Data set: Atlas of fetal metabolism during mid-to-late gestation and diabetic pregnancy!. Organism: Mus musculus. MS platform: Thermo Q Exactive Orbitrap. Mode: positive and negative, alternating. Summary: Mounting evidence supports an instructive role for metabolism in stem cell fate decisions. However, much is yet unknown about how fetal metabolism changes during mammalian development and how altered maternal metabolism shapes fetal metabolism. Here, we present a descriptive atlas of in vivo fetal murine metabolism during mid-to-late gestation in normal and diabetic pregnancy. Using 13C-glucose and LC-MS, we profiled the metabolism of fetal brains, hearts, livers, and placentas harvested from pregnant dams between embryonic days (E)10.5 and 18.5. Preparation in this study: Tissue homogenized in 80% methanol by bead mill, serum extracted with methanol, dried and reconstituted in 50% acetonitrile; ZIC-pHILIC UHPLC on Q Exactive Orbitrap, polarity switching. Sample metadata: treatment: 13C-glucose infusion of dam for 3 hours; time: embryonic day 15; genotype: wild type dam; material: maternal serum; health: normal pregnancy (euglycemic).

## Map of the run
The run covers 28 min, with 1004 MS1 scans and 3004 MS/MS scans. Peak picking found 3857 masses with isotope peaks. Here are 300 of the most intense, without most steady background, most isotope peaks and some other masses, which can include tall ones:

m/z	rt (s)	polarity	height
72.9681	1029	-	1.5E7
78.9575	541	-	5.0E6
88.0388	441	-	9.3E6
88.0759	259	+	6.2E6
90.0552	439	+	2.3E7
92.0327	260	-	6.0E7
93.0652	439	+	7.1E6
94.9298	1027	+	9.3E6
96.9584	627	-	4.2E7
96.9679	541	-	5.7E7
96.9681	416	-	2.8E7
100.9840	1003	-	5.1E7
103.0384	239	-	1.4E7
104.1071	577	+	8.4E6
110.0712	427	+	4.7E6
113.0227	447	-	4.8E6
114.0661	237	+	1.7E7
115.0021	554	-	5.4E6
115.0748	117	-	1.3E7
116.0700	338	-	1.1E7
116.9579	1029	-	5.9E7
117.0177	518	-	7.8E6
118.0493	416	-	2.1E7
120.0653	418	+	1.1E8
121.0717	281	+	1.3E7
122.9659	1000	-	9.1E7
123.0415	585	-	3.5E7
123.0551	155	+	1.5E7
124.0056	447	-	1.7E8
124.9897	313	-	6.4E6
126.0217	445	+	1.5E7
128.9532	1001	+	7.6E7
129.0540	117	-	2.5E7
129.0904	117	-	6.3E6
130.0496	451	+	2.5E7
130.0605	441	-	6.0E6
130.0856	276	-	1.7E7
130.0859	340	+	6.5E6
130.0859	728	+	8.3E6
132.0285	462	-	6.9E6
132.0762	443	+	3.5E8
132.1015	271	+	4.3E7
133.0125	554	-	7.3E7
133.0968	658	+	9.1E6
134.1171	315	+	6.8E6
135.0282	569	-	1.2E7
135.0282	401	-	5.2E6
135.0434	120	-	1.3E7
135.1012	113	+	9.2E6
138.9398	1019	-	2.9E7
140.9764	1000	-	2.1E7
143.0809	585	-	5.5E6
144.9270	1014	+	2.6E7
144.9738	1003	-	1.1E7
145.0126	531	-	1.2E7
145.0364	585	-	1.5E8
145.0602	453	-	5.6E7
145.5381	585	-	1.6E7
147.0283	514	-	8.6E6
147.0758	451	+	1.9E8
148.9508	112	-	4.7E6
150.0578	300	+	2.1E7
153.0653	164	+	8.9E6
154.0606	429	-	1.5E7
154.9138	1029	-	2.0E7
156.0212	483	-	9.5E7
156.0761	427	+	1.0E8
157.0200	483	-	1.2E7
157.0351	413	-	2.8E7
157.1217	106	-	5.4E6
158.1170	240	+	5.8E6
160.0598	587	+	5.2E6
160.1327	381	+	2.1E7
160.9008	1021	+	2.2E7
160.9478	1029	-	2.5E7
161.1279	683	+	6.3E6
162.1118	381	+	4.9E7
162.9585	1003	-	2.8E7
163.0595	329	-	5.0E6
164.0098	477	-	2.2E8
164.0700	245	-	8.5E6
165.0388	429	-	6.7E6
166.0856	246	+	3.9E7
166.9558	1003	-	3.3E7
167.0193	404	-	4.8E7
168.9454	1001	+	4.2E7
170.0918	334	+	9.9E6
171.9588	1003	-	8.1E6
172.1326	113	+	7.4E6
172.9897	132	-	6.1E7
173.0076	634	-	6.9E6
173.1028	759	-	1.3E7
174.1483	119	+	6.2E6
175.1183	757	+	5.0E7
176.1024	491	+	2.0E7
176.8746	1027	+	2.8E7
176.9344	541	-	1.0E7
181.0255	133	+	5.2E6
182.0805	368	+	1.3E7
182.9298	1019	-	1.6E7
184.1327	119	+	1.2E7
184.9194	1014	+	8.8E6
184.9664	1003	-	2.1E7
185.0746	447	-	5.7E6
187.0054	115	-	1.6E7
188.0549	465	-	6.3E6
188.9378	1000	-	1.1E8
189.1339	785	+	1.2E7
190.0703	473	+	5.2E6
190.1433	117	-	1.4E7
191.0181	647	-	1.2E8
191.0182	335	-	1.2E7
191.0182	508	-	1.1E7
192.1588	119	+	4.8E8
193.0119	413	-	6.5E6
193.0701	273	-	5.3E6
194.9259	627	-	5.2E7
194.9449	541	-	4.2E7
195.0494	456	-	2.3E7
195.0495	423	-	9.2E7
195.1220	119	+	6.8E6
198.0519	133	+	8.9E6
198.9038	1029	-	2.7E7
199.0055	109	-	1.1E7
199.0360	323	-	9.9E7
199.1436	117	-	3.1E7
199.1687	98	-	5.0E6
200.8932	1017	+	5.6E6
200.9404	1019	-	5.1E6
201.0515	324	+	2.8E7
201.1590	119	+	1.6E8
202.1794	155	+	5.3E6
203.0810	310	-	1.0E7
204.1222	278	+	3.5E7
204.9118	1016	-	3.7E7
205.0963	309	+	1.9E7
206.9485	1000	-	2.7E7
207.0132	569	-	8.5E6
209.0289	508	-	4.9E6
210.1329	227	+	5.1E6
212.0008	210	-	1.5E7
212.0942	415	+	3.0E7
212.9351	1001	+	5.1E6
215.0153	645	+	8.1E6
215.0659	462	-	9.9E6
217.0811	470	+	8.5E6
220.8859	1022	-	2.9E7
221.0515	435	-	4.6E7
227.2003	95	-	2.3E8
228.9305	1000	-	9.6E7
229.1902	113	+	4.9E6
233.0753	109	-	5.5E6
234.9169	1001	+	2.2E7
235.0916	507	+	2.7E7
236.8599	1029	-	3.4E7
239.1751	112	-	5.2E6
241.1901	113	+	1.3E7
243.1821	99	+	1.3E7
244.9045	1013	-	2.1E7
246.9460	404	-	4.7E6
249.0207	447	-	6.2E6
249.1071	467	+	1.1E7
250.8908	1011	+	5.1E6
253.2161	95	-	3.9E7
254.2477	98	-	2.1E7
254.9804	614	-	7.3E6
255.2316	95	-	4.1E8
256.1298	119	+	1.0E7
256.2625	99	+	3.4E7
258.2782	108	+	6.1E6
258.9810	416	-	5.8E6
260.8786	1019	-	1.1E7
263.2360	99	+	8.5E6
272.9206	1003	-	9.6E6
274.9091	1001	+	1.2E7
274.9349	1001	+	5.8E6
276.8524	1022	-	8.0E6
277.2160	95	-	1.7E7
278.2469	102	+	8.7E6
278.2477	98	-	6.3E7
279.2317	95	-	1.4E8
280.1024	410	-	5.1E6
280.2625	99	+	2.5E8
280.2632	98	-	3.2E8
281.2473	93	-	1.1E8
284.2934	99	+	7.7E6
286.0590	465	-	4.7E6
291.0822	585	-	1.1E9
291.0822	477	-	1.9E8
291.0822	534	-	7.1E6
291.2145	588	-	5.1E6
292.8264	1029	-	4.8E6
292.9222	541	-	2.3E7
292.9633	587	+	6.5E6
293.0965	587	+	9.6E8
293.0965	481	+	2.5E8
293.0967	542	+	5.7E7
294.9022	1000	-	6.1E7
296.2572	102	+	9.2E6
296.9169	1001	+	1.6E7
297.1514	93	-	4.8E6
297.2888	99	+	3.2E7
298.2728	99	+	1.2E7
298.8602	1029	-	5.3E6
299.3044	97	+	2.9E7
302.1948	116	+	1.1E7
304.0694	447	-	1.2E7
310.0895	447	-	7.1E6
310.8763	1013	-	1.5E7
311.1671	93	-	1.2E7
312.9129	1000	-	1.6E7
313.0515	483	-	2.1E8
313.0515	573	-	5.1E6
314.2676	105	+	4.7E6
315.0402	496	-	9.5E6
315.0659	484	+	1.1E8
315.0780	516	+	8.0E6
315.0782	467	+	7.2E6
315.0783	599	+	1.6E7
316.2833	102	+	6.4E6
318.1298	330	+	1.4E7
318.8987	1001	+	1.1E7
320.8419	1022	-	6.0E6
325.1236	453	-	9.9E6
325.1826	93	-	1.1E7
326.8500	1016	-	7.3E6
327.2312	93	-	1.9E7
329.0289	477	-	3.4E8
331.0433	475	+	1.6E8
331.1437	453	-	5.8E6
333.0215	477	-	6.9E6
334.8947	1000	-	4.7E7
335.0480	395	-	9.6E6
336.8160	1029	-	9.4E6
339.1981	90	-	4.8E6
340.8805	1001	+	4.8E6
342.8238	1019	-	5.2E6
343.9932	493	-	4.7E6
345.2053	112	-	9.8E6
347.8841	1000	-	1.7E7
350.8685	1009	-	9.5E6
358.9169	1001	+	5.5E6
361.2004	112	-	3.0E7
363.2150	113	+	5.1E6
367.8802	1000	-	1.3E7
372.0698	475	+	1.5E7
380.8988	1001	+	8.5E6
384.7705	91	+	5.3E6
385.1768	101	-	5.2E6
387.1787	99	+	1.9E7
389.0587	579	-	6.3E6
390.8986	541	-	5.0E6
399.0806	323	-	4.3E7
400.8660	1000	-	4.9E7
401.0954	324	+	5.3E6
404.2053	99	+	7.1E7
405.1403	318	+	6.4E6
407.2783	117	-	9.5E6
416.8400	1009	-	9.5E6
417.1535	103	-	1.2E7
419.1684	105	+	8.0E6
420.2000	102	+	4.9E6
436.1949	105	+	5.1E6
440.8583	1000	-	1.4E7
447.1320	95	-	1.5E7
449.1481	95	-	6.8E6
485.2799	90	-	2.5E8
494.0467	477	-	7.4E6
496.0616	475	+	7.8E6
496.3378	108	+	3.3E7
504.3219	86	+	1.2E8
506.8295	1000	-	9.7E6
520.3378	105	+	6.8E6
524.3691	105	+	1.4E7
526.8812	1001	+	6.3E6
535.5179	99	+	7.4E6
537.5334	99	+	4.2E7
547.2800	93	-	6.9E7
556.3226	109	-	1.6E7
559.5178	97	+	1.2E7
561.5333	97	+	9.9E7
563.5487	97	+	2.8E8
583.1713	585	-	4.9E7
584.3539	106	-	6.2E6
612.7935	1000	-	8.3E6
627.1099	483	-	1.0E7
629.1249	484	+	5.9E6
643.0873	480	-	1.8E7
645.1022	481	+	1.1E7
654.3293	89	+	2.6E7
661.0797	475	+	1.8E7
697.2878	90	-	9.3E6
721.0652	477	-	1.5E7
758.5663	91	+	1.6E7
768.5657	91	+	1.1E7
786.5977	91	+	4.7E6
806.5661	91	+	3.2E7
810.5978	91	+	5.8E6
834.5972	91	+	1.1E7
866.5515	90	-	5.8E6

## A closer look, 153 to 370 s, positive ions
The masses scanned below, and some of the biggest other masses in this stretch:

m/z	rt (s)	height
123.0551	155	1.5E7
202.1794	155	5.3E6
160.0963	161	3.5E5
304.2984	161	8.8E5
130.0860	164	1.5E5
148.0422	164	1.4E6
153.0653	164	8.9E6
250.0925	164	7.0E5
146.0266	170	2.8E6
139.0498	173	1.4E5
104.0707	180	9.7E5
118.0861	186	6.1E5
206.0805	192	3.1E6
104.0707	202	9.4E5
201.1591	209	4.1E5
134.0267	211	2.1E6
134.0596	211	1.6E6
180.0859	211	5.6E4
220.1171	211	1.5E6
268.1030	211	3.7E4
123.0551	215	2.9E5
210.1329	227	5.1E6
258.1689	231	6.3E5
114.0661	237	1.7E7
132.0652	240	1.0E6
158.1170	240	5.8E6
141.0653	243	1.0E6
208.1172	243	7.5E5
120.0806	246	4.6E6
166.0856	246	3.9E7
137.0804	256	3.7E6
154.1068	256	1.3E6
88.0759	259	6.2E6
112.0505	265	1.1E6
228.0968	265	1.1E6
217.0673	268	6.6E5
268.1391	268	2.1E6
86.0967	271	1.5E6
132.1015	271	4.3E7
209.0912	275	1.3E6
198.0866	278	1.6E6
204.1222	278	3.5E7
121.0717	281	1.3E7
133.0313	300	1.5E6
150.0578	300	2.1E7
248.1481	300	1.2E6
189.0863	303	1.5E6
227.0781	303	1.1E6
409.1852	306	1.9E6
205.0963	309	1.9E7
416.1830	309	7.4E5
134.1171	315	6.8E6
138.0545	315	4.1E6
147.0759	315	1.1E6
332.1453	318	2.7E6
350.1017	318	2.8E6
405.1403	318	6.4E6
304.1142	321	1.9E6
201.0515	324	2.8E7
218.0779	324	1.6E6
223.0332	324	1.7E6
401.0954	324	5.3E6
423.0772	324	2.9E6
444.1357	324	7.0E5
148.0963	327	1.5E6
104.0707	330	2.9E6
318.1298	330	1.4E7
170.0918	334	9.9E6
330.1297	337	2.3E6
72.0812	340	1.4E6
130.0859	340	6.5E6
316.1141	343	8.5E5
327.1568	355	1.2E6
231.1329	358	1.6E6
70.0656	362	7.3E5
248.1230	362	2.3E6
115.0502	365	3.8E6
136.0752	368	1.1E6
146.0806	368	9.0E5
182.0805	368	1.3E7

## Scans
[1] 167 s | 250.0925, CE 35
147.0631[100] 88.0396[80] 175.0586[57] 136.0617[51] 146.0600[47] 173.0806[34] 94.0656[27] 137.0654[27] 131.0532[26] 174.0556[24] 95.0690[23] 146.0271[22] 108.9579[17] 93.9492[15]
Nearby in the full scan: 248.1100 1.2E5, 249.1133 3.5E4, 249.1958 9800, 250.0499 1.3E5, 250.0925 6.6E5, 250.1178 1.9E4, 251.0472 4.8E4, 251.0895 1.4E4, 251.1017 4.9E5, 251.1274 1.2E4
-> Reads as magnesium adduct ion (MgC8H19N2O3Cl+).

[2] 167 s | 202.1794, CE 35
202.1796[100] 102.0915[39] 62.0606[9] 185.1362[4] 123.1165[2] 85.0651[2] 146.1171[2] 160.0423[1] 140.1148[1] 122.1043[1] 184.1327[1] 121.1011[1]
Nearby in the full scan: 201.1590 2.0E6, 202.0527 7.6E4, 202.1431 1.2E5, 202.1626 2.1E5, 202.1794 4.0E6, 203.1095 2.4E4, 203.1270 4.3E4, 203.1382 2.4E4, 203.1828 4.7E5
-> Likely 4-Hydroxy-1-(2-hydroxyethyl)-2,2,6,6-tetramethylpiperidine, CC1(C)CC(O)CC(C)(C)N1CCO (C11H23NO2, [M+H]+).
Candidates for C11H23NO2 [M+H]+, with the chance of each:
- 4-Hydroxy-1-(2-hydroxyethyl)-2,2,6,6-tetramethylpiperidine, CC1(C)CC(O)CC(C)(C)N1CCO (0.78)
- 1-(2-hydroxyethyl)-2,2,5,6-tetramethylpiperidin-4-ol, CC1C(O)CC(C)(C)N(CCO)C1C (0.04)
- 1-(2-hydroxyethyl)-2,2,5,5-tetramethylpiperidin-4-ol, CC1(C)CN(CCO)C(C)(C)CC1O (0.04)
- not listed (0.14)
Peak formulas, by exact mass:
- 202.1796: C11H24NO2+ precursor
- 146.1171: C7H16NO2+
- 123.1165: C9H15+
- 102.0915: C5H12NO+
- 85.0651: C5H9O+
- 62.0606: C2H8NO+

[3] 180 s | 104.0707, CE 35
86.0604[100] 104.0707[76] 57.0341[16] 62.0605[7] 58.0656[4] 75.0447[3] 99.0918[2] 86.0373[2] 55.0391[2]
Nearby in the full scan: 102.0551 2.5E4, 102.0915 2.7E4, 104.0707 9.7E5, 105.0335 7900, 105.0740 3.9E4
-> [M+H]+ of C4H9NO2; a weak lead is 3-aminoisobutanoic acid, CC(CN)C(=O)O or something close to it.
Candidates for C4H9NO2 [M+H]+, with the chance of each:
- 3-aminoisobutanoic acid, CC(CN)C(=O)O (0.40)
- not listed (0.60)
Peak formulas, by exact mass:
- 104.0707: C4H10NO2+ precursor
- 86.0604: C4H8NO+
- 62.0605: C2H8NO+
- 58.0656: C3H8N+
- 57.0341: C3H5O+

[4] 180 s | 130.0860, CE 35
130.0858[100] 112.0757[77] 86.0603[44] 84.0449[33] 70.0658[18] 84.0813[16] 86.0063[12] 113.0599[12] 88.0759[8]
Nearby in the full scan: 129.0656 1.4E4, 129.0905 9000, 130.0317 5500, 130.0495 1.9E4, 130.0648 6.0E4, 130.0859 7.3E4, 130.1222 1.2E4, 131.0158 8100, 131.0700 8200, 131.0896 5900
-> C6H12NO2+; most likely C6H11NO2 as [M+H]+. No structure assigned. The spectrum may be mixed.
Peak formulas, by exact mass:
- 130.0858: C6H12NO2+ precursor
- 113.0599: C6H9O2+
- 112.0757: C6H10NO+
- 88.0759: C4H10NO+
- 86.0603: C4H8NO+
- 84.0813: C5H10N+
- 84.0449: C4H6NO+
- 70.0658: C4H8N+

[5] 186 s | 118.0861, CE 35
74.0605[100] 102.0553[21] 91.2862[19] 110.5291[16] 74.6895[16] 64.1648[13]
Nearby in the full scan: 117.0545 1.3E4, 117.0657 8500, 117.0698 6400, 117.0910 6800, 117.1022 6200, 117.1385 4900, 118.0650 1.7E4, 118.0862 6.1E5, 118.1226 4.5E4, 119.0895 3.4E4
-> Composition C5H12NO2+; not identified further.
Peak formulas, by exact mass:
- 102.0553: C4H8NO2+
- 74.0605: C3H8NO+

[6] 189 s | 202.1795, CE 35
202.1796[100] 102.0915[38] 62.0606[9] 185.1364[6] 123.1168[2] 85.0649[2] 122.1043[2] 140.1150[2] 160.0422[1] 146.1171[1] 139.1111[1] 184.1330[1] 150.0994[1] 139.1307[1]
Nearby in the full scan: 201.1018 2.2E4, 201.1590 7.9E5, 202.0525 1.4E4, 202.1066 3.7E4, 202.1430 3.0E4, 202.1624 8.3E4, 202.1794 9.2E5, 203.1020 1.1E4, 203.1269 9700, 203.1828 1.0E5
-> Likely 4-Hydroxy-1-(2-hydroxyethyl)-2,2,6,6-tetramethylpiperidine, CC1(C)CC(O)CC(C)(C)N1CCO (C11H23NO2, [M+H]+). Class: Piperidines.
Candidates for C11H23NO2 [M+H]+, with the chance of each:
- 4-Hydroxy-1-(2-hydroxyethyl)-2,2,6,6-tetramethylpiperidine, CC1(C)CC(O)CC(C)(C)N1CCO (0.76)
- 1-(2-hydroxyethyl)-2,2,5,6-tetramethylpiperidin-4-ol, CC1C(O)CC(C)(C)N(CCO)C1C (0.04)
- 1-(2-hydroxyethyl)-2,2,5,5-tetramethylpiperidin-4-ol, CC1(C)CN(CCO)C(C)(C)CC1O (0.04)
- not listed (0.16)
Peak formulas, by exact mass:
- 202.1796: C11H24NO2+ precursor
- 123.1168: C9H15+
- 102.0915: C5H12NO+
- 85.0649: C5H9O+
- 62.0606: C2H8NO+

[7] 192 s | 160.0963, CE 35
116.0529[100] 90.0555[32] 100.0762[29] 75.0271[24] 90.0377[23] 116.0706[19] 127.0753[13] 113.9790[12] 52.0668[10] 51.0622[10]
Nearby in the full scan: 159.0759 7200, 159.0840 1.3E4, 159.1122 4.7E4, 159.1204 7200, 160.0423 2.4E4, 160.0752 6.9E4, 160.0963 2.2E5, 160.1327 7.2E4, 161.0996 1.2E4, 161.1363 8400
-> Composition C7H14NO3+; not identified further. This scan alone may not settle the call. Much of the strong signal is not assigned to this ion.

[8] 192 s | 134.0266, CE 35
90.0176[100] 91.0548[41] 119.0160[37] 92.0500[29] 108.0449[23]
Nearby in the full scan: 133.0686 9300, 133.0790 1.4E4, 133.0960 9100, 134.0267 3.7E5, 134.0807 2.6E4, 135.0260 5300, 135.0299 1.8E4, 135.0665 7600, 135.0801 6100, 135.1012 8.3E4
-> Best ion formula, uncertain: C4H8NO2S+. This scan alone may not settle the call. Much of the strong signal is not assigned to this ion.

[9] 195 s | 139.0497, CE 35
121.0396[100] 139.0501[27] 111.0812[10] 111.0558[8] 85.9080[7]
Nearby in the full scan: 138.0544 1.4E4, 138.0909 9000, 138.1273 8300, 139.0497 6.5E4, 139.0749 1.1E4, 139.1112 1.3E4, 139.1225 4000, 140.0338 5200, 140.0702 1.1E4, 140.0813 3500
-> C6H7N2O2+; most likely C6H6N2O2 as [M+H]+. No structure assigned.
Candidates for C6H6N2O2 [M+H]+, with the chance of each:
- Urocanic acid, O=C(O)C=Cc1cnc[nH]1 (0.28)
- Nicoxamat, O=C(NO)c1cccnc1 (0.09)
- 2-aminonicotinic acid, Nc1ncccc1C(=O)O (0.08)
- not listed (0.55)
Peak formulas, by exact mass:
- 139.0501: C6H7N2O2+ precursor
- 121.0396: C6H5N2O+
- 111.0558: C5H7N2O+

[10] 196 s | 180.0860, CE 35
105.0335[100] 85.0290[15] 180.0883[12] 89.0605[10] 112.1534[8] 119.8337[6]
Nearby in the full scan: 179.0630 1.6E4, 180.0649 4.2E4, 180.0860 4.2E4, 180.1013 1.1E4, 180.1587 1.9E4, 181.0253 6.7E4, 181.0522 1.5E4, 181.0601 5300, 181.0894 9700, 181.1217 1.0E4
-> Small ions: 89.0605 C4H9O2+. No confident formula. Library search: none. The spectrum may be mixed.

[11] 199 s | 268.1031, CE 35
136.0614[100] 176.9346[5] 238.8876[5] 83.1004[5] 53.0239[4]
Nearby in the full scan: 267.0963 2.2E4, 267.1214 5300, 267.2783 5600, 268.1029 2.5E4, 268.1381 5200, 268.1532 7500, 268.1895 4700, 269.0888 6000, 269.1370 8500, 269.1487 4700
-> C10H14N5O4+; most likely C10H13N5O4 as [M+H]+. No structure assigned.
Candidates for C10H13N5O4 [M+H]+, with the chance of each:
- Adenosine, Nc1ncnc2c1ncn2C1OC(CO)C(O)C1O (0.27)
- 2-(hydroxymethyl)-5-(2-imino-1H-purin-9-yl)oxolane-3,4-diol, N=c1nc2c(c[nH]1)ncn2C1OC(CO)C(O)C1O (0.04)
- not listed (0.69)
Peak formulas, by exact mass:
- 136.0614: C5H6N5+

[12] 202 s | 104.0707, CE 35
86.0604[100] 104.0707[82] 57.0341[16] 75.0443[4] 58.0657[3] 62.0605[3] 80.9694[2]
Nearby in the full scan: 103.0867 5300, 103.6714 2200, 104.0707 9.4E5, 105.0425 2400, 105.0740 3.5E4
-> [M+H]+ of C4H9NO2; a weak lead is 3-aminoisobutanoic acid, CC(CN)C(=O)O or something close to it.
Candidates for C4H9NO2 [M+H]+, with the chance of each:
- 3-aminoisobutanoic acid, CC(CN)C(=O)O (0.40)
- not listed (0.60)
Peak formulas, by exact mass:
- 104.0707: C4H10NO2+ precursor
- 86.0604: C4H8NO+
- 57.0341: C3H5O+

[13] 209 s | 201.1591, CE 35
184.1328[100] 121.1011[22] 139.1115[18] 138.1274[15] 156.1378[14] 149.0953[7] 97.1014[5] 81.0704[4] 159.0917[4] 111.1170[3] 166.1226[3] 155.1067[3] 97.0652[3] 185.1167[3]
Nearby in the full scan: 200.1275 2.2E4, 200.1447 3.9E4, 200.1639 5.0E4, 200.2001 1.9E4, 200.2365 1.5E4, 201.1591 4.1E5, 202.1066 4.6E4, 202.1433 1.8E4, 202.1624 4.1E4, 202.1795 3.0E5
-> Tentatively decanediamide, NC(=O)CCCCCCCCC(N)=O (C10H20N2O2, [M+H]+). Class: Fatty Acyls.
Candidates for C10H20N2O2 [M+H]+, with the chance of each:
- decanediamide, NC(=O)CCCCCCCCC(N)=O (0.63)
- 2-methylnonanediamide, CC(CCCCCCC(N)=O)C(N)=O (0.03)
- not listed (0.34)
Peak formulas, by exact mass:
- 184.1328: C10H18NO2+
- 156.1378: C9H18NO+
- 139.1115: C9H15O+
- 138.1274: C9H16N+
- 121.1011: C9H13+
- 97.1014: C7H13+

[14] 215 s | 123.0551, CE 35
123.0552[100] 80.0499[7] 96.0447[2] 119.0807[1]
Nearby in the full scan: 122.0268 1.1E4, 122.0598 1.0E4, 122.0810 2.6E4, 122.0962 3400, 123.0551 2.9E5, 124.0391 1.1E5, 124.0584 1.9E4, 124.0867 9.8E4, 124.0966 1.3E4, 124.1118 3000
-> Tentatively Nicotinamide, NC(=O)c1cccnc1 (C6H6N2O, [M+H]+).
Candidates for C6H6N2O [M+H]+, with the chance of each:
- Nicotinamide, NC(=O)c1cccnc1 (0.59)
- Isonicotinamide, NC(=O)c1ccncc1 (0.27)
- not listed (0.14)
Peak formulas, by exact mass:
- 123.0552: C6H7N2O+ precursor
- 96.0447: C5H6NO+
- 80.0499: C5H6N+

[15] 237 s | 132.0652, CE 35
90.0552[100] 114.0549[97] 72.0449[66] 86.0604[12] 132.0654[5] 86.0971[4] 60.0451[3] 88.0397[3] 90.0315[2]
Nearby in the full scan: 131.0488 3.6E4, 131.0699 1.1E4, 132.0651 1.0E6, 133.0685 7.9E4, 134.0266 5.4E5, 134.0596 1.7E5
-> C5H10NO3+; most likely C5H9NO3 as [M+H]+. No structure assigned. Class: Carboxylic acids and derivatives.
Candidates for C5H9NO3 [M+H]+, with the chance of each:
- N-Acetyl-beta-alanine, CC(=O)NCCC(=O)O (0.43)
- N-acetylalanine, CC(=O)NC(C)C(=O)O (0.14)
- not listed (0.43)
Peak formulas, by exact mass:
- 132.0654: C5H10NO3+ precursor
- 114.0549: C5H8NO2+
- 90.0552: C3H8NO2+
- 86.0604: C4H8NO+
- 72.0449: C3H6NO+

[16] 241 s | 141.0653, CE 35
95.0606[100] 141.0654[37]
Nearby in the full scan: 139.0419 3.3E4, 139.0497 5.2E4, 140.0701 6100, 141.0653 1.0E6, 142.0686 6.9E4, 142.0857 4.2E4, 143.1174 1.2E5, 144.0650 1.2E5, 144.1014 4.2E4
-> C6H9N2O2+; most likely C6H8N2O2 as [M+H]+. No structure assigned.
Candidates for C6H8N2O2 [M+H]+, with the chance of each:
- Methylimidazoleacetic acid, Cn1cnc(CC(=O)O)c1 (0.26)
- not listed (0.74)
Peak formulas, by exact mass:
- 141.0654: C6H9N2O2+ precursor
- 95.0606: C5H7N2+

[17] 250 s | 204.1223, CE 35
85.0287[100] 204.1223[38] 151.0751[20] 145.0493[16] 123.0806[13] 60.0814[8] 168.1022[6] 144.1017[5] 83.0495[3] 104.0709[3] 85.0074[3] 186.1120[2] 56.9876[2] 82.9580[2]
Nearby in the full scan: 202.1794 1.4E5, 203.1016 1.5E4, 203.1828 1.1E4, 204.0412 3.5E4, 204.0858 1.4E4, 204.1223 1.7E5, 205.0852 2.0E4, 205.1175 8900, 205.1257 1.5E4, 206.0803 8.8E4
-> Composition C9H18NO4+; not identified further. Class: Carboxylic acids and derivatives.
Peak formulas, by exact mass:
- 204.1223: C9H18NO4+ precursor
- 168.1022: C9H14NO2+
- 151.0751: C9H11O2+
- 145.0493: C6H9O4+
- 144.1017: C7H14NO2+
- 123.0806: C8H11O+
- 85.0287: C4H5O2+
- 60.0814: C3H10N+

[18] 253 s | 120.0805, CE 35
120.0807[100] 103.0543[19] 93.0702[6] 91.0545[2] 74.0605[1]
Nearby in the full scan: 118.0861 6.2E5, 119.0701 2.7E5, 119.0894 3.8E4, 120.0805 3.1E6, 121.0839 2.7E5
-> Composition C8H10N+; not identified further. May be an in-source fragment.
Peak formulas, by exact mass:
- 120.0807: C8H10N+ precursor
- 103.0543: C8H7+
- 93.0702: C7H9+
- 91.0545: C7H7+

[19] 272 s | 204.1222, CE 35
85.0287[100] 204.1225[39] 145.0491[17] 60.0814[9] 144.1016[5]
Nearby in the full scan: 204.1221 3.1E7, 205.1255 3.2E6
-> Composition C9H18NO4+; not identified further. Class: Carboxylic acids and derivatives.
Peak formulas, by exact mass:
- 204.1225: C9H18NO4+ precursor
- 145.0491: C6H9O4+
- 144.1016: C7H14NO2+
- 85.0287: C4H5O2+
- 60.0814: C3H10N+

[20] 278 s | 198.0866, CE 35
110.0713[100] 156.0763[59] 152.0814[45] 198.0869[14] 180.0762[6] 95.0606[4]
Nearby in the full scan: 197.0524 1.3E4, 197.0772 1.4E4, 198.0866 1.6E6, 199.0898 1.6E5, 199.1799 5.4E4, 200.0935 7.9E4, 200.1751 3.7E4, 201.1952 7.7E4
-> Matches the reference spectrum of N-Acetylhistidine. Formula C8H11N3O3, ion [M+H]+, structure CC(=O)NC(Cc1cnc[nH]1)C(=O)O. Isomers are not excluded. Class: Carboxylic acids and derivatives.
Peak formulas, by exact mass:
- 198.0869: C8H12N3O3+ precursor
- 180.0762: C8H10N3O2+
- 156.0763: C6H10N3O2+
- 152.0814: C7H10N3O+
- 110.0713: C5H8N3+ histidine immonium
- 95.0606: C5H7N2+

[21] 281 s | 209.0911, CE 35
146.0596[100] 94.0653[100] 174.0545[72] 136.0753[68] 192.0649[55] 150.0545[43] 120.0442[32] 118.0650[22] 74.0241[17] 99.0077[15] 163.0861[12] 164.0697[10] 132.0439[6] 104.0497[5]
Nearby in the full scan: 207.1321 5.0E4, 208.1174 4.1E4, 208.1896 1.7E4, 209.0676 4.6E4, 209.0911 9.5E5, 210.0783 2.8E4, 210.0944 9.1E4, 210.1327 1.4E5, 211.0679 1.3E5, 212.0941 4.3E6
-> [M+H]+ of Kynurenine (C10H12N2O3); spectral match. Nc1ccccc1C(=O)CC(N)C(=O)O. Class: Organic oxygen compounds / Organooxygen compounds.
Peak formulas, by exact mass:
- 192.0649: C10H10NO3+
- 174.0545: C10H8NO2+
- 164.0697: C9H10NO2+
- 163.0861: C9H11N2O+
- 150.0545: C8H8NO2+
- 146.0596: C9H8NO+
- 136.0753: C8H10NO+ (piece *CC(=O)c1ccccc1N)
- 132.0439: C8H6NO+
- 120.0442: C7H6NO+ (piece *C(=O)c1ccccc1N)
- 118.0650: C8H8N+
- 104.0497: C7H6N+
- 99.0077: C4H3O3+
- 94.0653: C6H8N+ (piece *c1ccccc1N)
- 74.0241: C2H4NO2+

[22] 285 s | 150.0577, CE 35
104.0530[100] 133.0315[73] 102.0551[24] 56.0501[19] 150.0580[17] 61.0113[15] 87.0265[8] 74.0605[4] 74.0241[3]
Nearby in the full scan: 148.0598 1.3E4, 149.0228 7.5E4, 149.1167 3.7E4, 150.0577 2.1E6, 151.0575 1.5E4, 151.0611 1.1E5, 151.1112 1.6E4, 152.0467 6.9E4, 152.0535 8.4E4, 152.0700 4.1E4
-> [M+H]+, C5H11NO2S, CSCCC(N)C(=O)O, Methionine [level 2].
Peak formulas, by exact mass:
- 150.0580: C5H12NO2S+ precursor
- 133.0315: C5H9O2S+
- 104.0530: C4H10NS+
- 102.0551: C4H8NO2+
- 87.0265: C4H7S+
- 74.0605: C3H8NO+
- 74.0241: C2H4NO2+
- 61.0113: C2H5S+
- 56.0501: C3H6N+

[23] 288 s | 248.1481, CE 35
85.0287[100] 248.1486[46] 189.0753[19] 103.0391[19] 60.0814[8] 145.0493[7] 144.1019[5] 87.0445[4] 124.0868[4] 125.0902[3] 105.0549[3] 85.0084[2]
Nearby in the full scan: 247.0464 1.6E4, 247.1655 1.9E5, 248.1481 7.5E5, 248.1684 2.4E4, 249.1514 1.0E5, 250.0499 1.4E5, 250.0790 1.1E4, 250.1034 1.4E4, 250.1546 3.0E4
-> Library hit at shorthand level: CAR 4:0;O | C11H21NO5 | [M+H]+. Only the carbons, unsaturation and extra oxygens of the chain are known. Compound class: acylcarnitine.
Peak formulas, by exact mass:
- 248.1486: C11H22NO5+ precursor
- 189.0753: C8H13O5+
- 144.1019: C7H14NO2+
- 103.0391: C4H7O3+
- 85.0287: C4H5O2+
- 60.0814: C3H10N+

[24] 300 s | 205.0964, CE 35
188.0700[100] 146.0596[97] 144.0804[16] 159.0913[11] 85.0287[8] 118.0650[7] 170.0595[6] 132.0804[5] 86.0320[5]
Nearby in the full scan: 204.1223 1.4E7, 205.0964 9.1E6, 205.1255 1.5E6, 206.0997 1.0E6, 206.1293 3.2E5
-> C11H12N2O2, seen as [M+H]+. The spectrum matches Tryptophan, NC(Cc1c[nH]c2ccccc12)C(=O)O (MSI level 2). The isomer O=C(O)CNCc1c[nH]c2ccccc12 fits about as well. Belongs to Indoles and derivatives.
Peak formulas, by exact mass:
- 188.0700: C11H10NO2+
- 170.0595: C11H8NO+
- 159.0913: C10H11N2+
- 146.0596: C9H8NO+
- 144.0804: C10H10N+
- 132.0804: C9H10N+
- 118.0650: C8H8N+

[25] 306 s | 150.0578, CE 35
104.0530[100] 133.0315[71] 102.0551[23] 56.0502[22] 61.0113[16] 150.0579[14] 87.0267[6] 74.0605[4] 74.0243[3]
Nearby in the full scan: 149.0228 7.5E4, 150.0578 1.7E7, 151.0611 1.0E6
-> C5H11NO2S, seen as [M+H]+. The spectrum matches Methionine, CSCCC(N)C(=O)O (MSI level 2). Class: Carboxylic acids and derivatives.
Peak formulas, by exact mass:
- 150.0579: C5H12NO2S+ precursor
- 133.0315: C5H9O2S+
- 104.0530: C4H10NS+
- 102.0551: C4H8NO2+
- 87.0267: C4H7S+
- 74.0605: C3H8NO+
- 74.0243: C2H4NO2+
- 61.0113: C2H5S+
- 56.0502: C3H6N+

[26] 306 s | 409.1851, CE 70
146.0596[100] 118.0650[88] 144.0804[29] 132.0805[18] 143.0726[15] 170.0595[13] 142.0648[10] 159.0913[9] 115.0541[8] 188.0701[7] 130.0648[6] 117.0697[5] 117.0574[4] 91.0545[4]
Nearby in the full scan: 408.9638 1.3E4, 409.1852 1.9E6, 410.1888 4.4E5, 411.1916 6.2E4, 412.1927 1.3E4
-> Elutes with scan 24, and the two masses fit one molecule, C11H12N2O2, as [M+H]+ there and [2M+H]+ here. The ion is then C22H25N4O4+.
Peak formulas, by exact mass:
- 188.0701: C11H10NO2+
- 170.0595: C11H8NO+
- 159.0913: C10H11N2+
- 146.0596: C9H8NO+
- 144.0804: C10H10N+
- 143.0726: C10H9N+•
- 142.0648: C10H8N+
- 132.0805: C9H10N+
- 130.0648: C9H8N+
- 118.0650: C8H8N+
- 117.0697: C9H9+
- 115.0541: C9H7+

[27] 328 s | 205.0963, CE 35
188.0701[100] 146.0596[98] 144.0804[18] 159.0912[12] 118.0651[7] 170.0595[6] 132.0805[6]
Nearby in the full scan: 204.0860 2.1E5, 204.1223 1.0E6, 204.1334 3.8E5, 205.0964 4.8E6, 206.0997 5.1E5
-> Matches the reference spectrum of Tryptophan. Formula C11H12N2O2, ion [M+H]+, structure NC(Cc1c[nH]c2ccccc12)C(=O)O. The isomer O=C(O)CNCc1c[nH]c2ccccc12 fits about as well. Compound class: Organoheterocyclic compounds / Indoles and derivatives.
Peak formulas, by exact mass:
- 188.0701: C11H10NO2+
- 170.0595: C11H8NO+
- 159.0912: C10H11N2+
- 146.0596: C9H8NO+
- 144.0804: C10H10N+
- 132.0805: C9H10N+
- 118.0651: C8H8N+

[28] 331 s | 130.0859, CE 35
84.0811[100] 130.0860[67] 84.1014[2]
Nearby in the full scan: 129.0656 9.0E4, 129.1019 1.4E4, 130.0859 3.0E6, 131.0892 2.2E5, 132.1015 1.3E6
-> Composition C6H12NO2+; not identified further.
Peak formulas, by exact mass:
- 130.0860: C6H12NO2+ precursor
- 84.0811: C5H10N+

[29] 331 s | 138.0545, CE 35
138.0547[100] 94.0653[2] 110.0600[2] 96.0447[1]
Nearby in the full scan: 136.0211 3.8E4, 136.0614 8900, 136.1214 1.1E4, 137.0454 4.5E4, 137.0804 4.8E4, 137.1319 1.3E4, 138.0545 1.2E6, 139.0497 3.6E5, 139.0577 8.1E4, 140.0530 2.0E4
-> Composition C7H8NO2+; not identified further.
Peak formulas, by exact mass:
- 138.0547: C7H8NO2+ precursor
- 110.0600: C6H8NO+
- 96.0447: C5H6NO+
- 94.0653: C6H8N+

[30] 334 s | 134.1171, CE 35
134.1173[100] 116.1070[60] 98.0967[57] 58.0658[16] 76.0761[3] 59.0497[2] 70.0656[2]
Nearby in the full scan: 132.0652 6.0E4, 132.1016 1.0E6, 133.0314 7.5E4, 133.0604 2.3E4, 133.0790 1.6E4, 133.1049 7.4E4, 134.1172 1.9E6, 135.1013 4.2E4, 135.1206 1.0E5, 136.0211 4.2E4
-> Neutral formula C6H15NO2 ([M+H]+); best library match Diisopropanolamine, SMILES OC(C)CNCC(C)O. Alternative with the same formula: CC(CO)NCCCO.
Peak formulas, by exact mass:
- 134.1173: C6H16NO2+ precursor
- 116.1070: C6H14NO+
- 98.0967: C6H12N+
- 70.0656: C4H8N+
- 59.0497: C3H7O+
- 58.0658: C3H8N+

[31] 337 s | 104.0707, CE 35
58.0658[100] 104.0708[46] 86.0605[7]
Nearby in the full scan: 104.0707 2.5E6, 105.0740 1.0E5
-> C4H10NO2+; most likely C4H9NO2 as [M+H]+. No structure assigned.
Candidates for C4H9NO2 [M+H]+, with the chance of each:
- 2-aminobutyric acid, CCC(N)C(=O)O (0.08)
- 3-aminoisobutanoic acid, CC(CN)C(=O)O (0.05)
- N-Methyl-alanine, CNC(C)C(=O)O (0.04)
- not listed (0.83)
Peak formulas, by exact mass:
- 104.0708: C4H10NO2+ precursor
- 86.0605: C4H8NO+
- 58.0658: C3H8N+

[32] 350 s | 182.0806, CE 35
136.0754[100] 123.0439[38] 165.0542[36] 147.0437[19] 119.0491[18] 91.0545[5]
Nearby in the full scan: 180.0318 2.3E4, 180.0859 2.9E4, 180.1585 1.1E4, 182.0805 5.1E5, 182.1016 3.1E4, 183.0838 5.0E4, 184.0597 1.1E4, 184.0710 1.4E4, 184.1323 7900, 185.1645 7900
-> Level 2: Tyrosine | C9H11NO3 | [M+H]+ | NC(Cc1ccc(O)cc1)C(=O)O Isomers are not excluded.
Peak formulas, by exact mass:
- 165.0542: C9H9O3+
- 147.0437: C9H7O2+
- 136.0754: C8H10NO+
- 123.0439: C7H7O2+
- 119.0491: C8H7O+
- 91.0545: C7H7+

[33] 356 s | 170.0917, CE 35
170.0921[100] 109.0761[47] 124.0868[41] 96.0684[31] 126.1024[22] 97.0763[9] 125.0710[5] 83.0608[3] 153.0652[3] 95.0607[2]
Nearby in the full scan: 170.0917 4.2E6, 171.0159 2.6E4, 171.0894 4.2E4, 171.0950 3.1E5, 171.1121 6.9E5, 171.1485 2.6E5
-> C7H11N3O2, seen as [M+H]+. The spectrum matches 3-methylhistidine, C(N)(Cc1cncn1C)C(=O)O (MSI level 2). Alternative with the same formula: 1-Methyl-L-histidine (Cn1cnc(CC(N)C(=O)O)c1). Belongs to Organic acids and derivatives > Carboxylic acids and derivatives.
Peak formulas, by exact mass:
- 170.0921: C7H12N3O2+ precursor
- 153.0652: C7H9N2O2+
- 126.1024: C6H12N3+
- 125.0710: C6H9N2O+
- 124.0868: C6H10N3+
- 109.0761: C6H9N2+
- 97.0763: C5H9N2+
- 95.0607: C5H7N2+
- 83.0608: C4H7N2+

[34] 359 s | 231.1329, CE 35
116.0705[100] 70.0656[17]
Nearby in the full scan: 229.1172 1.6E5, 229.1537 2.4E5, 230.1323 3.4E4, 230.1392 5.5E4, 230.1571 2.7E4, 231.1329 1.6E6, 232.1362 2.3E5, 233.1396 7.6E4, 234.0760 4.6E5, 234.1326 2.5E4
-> Composition C10H19N2O4+; not identified further. Class: Carboxylic acids and derivatives.
Peak formulas, by exact mass:
- 116.0705: C5H10NO2+
- 70.0656: C4H8N+

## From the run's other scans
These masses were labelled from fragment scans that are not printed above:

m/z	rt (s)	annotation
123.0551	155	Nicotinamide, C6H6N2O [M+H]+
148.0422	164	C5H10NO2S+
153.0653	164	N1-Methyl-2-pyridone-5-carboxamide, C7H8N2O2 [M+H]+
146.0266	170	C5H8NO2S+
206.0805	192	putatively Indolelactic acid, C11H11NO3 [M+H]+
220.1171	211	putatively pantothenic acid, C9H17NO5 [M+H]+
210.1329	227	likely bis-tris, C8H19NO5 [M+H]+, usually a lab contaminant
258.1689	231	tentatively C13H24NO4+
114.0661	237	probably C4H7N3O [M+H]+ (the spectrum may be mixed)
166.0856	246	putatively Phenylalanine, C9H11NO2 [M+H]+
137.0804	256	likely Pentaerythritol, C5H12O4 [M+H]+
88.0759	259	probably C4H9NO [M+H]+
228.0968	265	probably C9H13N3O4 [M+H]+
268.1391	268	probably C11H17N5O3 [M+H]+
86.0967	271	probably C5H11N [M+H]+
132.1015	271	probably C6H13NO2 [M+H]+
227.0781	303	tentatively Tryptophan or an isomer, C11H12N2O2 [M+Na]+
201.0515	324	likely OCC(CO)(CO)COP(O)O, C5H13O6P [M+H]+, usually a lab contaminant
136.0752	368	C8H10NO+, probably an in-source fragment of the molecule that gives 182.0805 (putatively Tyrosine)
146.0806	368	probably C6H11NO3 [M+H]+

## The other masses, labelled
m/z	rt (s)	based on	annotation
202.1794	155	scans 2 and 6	likely 4-Hydroxy-1-(2-hydroxyethyl)-2,2,6,6-tetramethylpiperidine, C11H23NO2 [M+H]+, usually a lab contaminant
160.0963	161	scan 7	probably C7H14NO3+ (the spectrum may be mixed)
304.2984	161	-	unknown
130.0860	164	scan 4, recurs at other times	probably C6H11NO2 [M+H]+ (the spectrum may be mixed) (perhaps background, or a peak's tail)
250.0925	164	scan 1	probably a magnesium adduct ion
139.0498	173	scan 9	probably C6H6N2O2 [M+H]+
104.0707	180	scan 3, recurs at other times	tentatively 3-aminoisobutanoic acid or an isomer, C4H9NO2 [M+H]+ (perhaps background, or a peak's tail)
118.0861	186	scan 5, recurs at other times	C5H12NO2+ (perhaps background, or a peak's tail)
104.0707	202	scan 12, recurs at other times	tentatively 3-aminoisobutanoic acid or an isomer, C4H9NO2 [M+H]+ (perhaps background, or a peak's tail)
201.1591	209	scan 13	tentatively decanediamide, C10H20N2O2 [M+H]+
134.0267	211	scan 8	tentatively C4H8NO2S+ (the spectrum may be mixed)
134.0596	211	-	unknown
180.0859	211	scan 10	unknown
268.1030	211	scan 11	probably C10H13N5O4 [M+H]+
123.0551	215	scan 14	tentatively Nicotinamide, C6H6N2O [M+H]+
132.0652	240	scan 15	probably C5H9NO3 [M+H]+
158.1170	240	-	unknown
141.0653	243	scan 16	probably C6H8N2O2 [M+H]+
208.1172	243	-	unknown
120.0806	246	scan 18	C8H10N+
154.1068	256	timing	probably [M+NH4]+ of the molecule that gives 137.0804 (likely Pentaerythritol)
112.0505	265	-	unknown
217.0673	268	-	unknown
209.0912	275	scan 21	putatively Kynurenine, C10H12N2O3 [M+H]+
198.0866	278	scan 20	putatively N-Acetylhistidine, C8H11N3O3 [M+H]+
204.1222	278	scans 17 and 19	C9H18NO4+
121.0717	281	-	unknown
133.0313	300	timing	probably [M+H-NH3]+ of the molecule that gives 150.0578 (putatively Methionine)
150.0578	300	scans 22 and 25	putatively Methionine, C5H11NO2S [M+H]+
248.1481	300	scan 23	putatively CAR 4:0;O, C11H21NO5 [M+H]+
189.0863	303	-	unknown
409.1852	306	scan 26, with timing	probably [2M+H]+ of the molecule that gives 205.0963 (putatively Tryptophan or an isomer)
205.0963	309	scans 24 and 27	putatively Tryptophan or an isomer, C11H12N2O2 [M+H]+
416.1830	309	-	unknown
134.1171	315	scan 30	putatively Diisopropanolamine or an isomer, C6H15NO2 [M+H]+, usually a lab contaminant
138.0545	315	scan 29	C7H8NO2+
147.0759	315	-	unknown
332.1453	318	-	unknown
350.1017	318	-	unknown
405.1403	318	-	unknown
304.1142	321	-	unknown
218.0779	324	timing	probably [M+NH4]+ of the molecule that gives 201.0515 (likely OCC(CO)(CO)COP(O)O), usually a lab contaminant
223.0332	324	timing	probably [M+Na]+ of the molecule that gives 201.0515 (likely OCC(CO)(CO)COP(O)O), usually a lab contaminant
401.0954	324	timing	probably [2M+H]+ of the molecule that gives 201.0515 (likely OCC(CO)(CO)COP(O)O), usually a lab contaminant
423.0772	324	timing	probably [2M+Na]+ of the molecule that gives 201.0515 (likely OCC(CO)(CO)COP(O)O), usually a lab contaminant
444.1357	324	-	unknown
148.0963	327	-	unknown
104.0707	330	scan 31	probably C4H9NO2 [M+H]+
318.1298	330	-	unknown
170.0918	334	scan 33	putatively 3-methylhistidine or an isomer, C7H11N3O2 [M+H]+
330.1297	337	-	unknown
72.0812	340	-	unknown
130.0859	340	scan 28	C6H12NO2+
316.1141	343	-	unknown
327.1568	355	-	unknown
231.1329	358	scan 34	C10H19N2O4+
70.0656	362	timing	probably an in-source fragment of the molecule that gives 231.1329 (C10H19N2O4+)
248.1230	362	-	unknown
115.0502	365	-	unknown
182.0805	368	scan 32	putatively Tyrosine, C9H11NO3 [M+H]+

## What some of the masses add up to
- At 256 s, 2 masses probably come from one molecule, likely Pentaerythritol (C5H12O4): 137.0804 [M+H]+ and 154.1068 [M+NH4]+.
- At 300 s, 2 masses probably come from one molecule, putatively Methionine (C5H11NO2S): 150.0578 [M+H]+ and 133.0313 [M+H-NH3]+.
- At 309 s, 2 masses probably come from one molecule, putatively Tryptophan or an isomer (C11H12N2O2): 205.0963 [M+H]+ and 409.1852 [2M+H]+.
- At 324 s, 5 masses probably come from one molecule, likely OCC(CO)(CO)COP(O)O (C5H13O6P), usually a lab contaminant: 201.0515 [M+H]+, 223.0332 [M+Na]+, 218.0779 [M+NH4]+, 401.0954 [2M+H]+ and 423.0772 [2M+Na]+.
- At 368 s, 2 masses probably come from one molecule, putatively Tyrosine (C9H11NO3): 182.0805 [M+H]+ and 136.0752 fragment.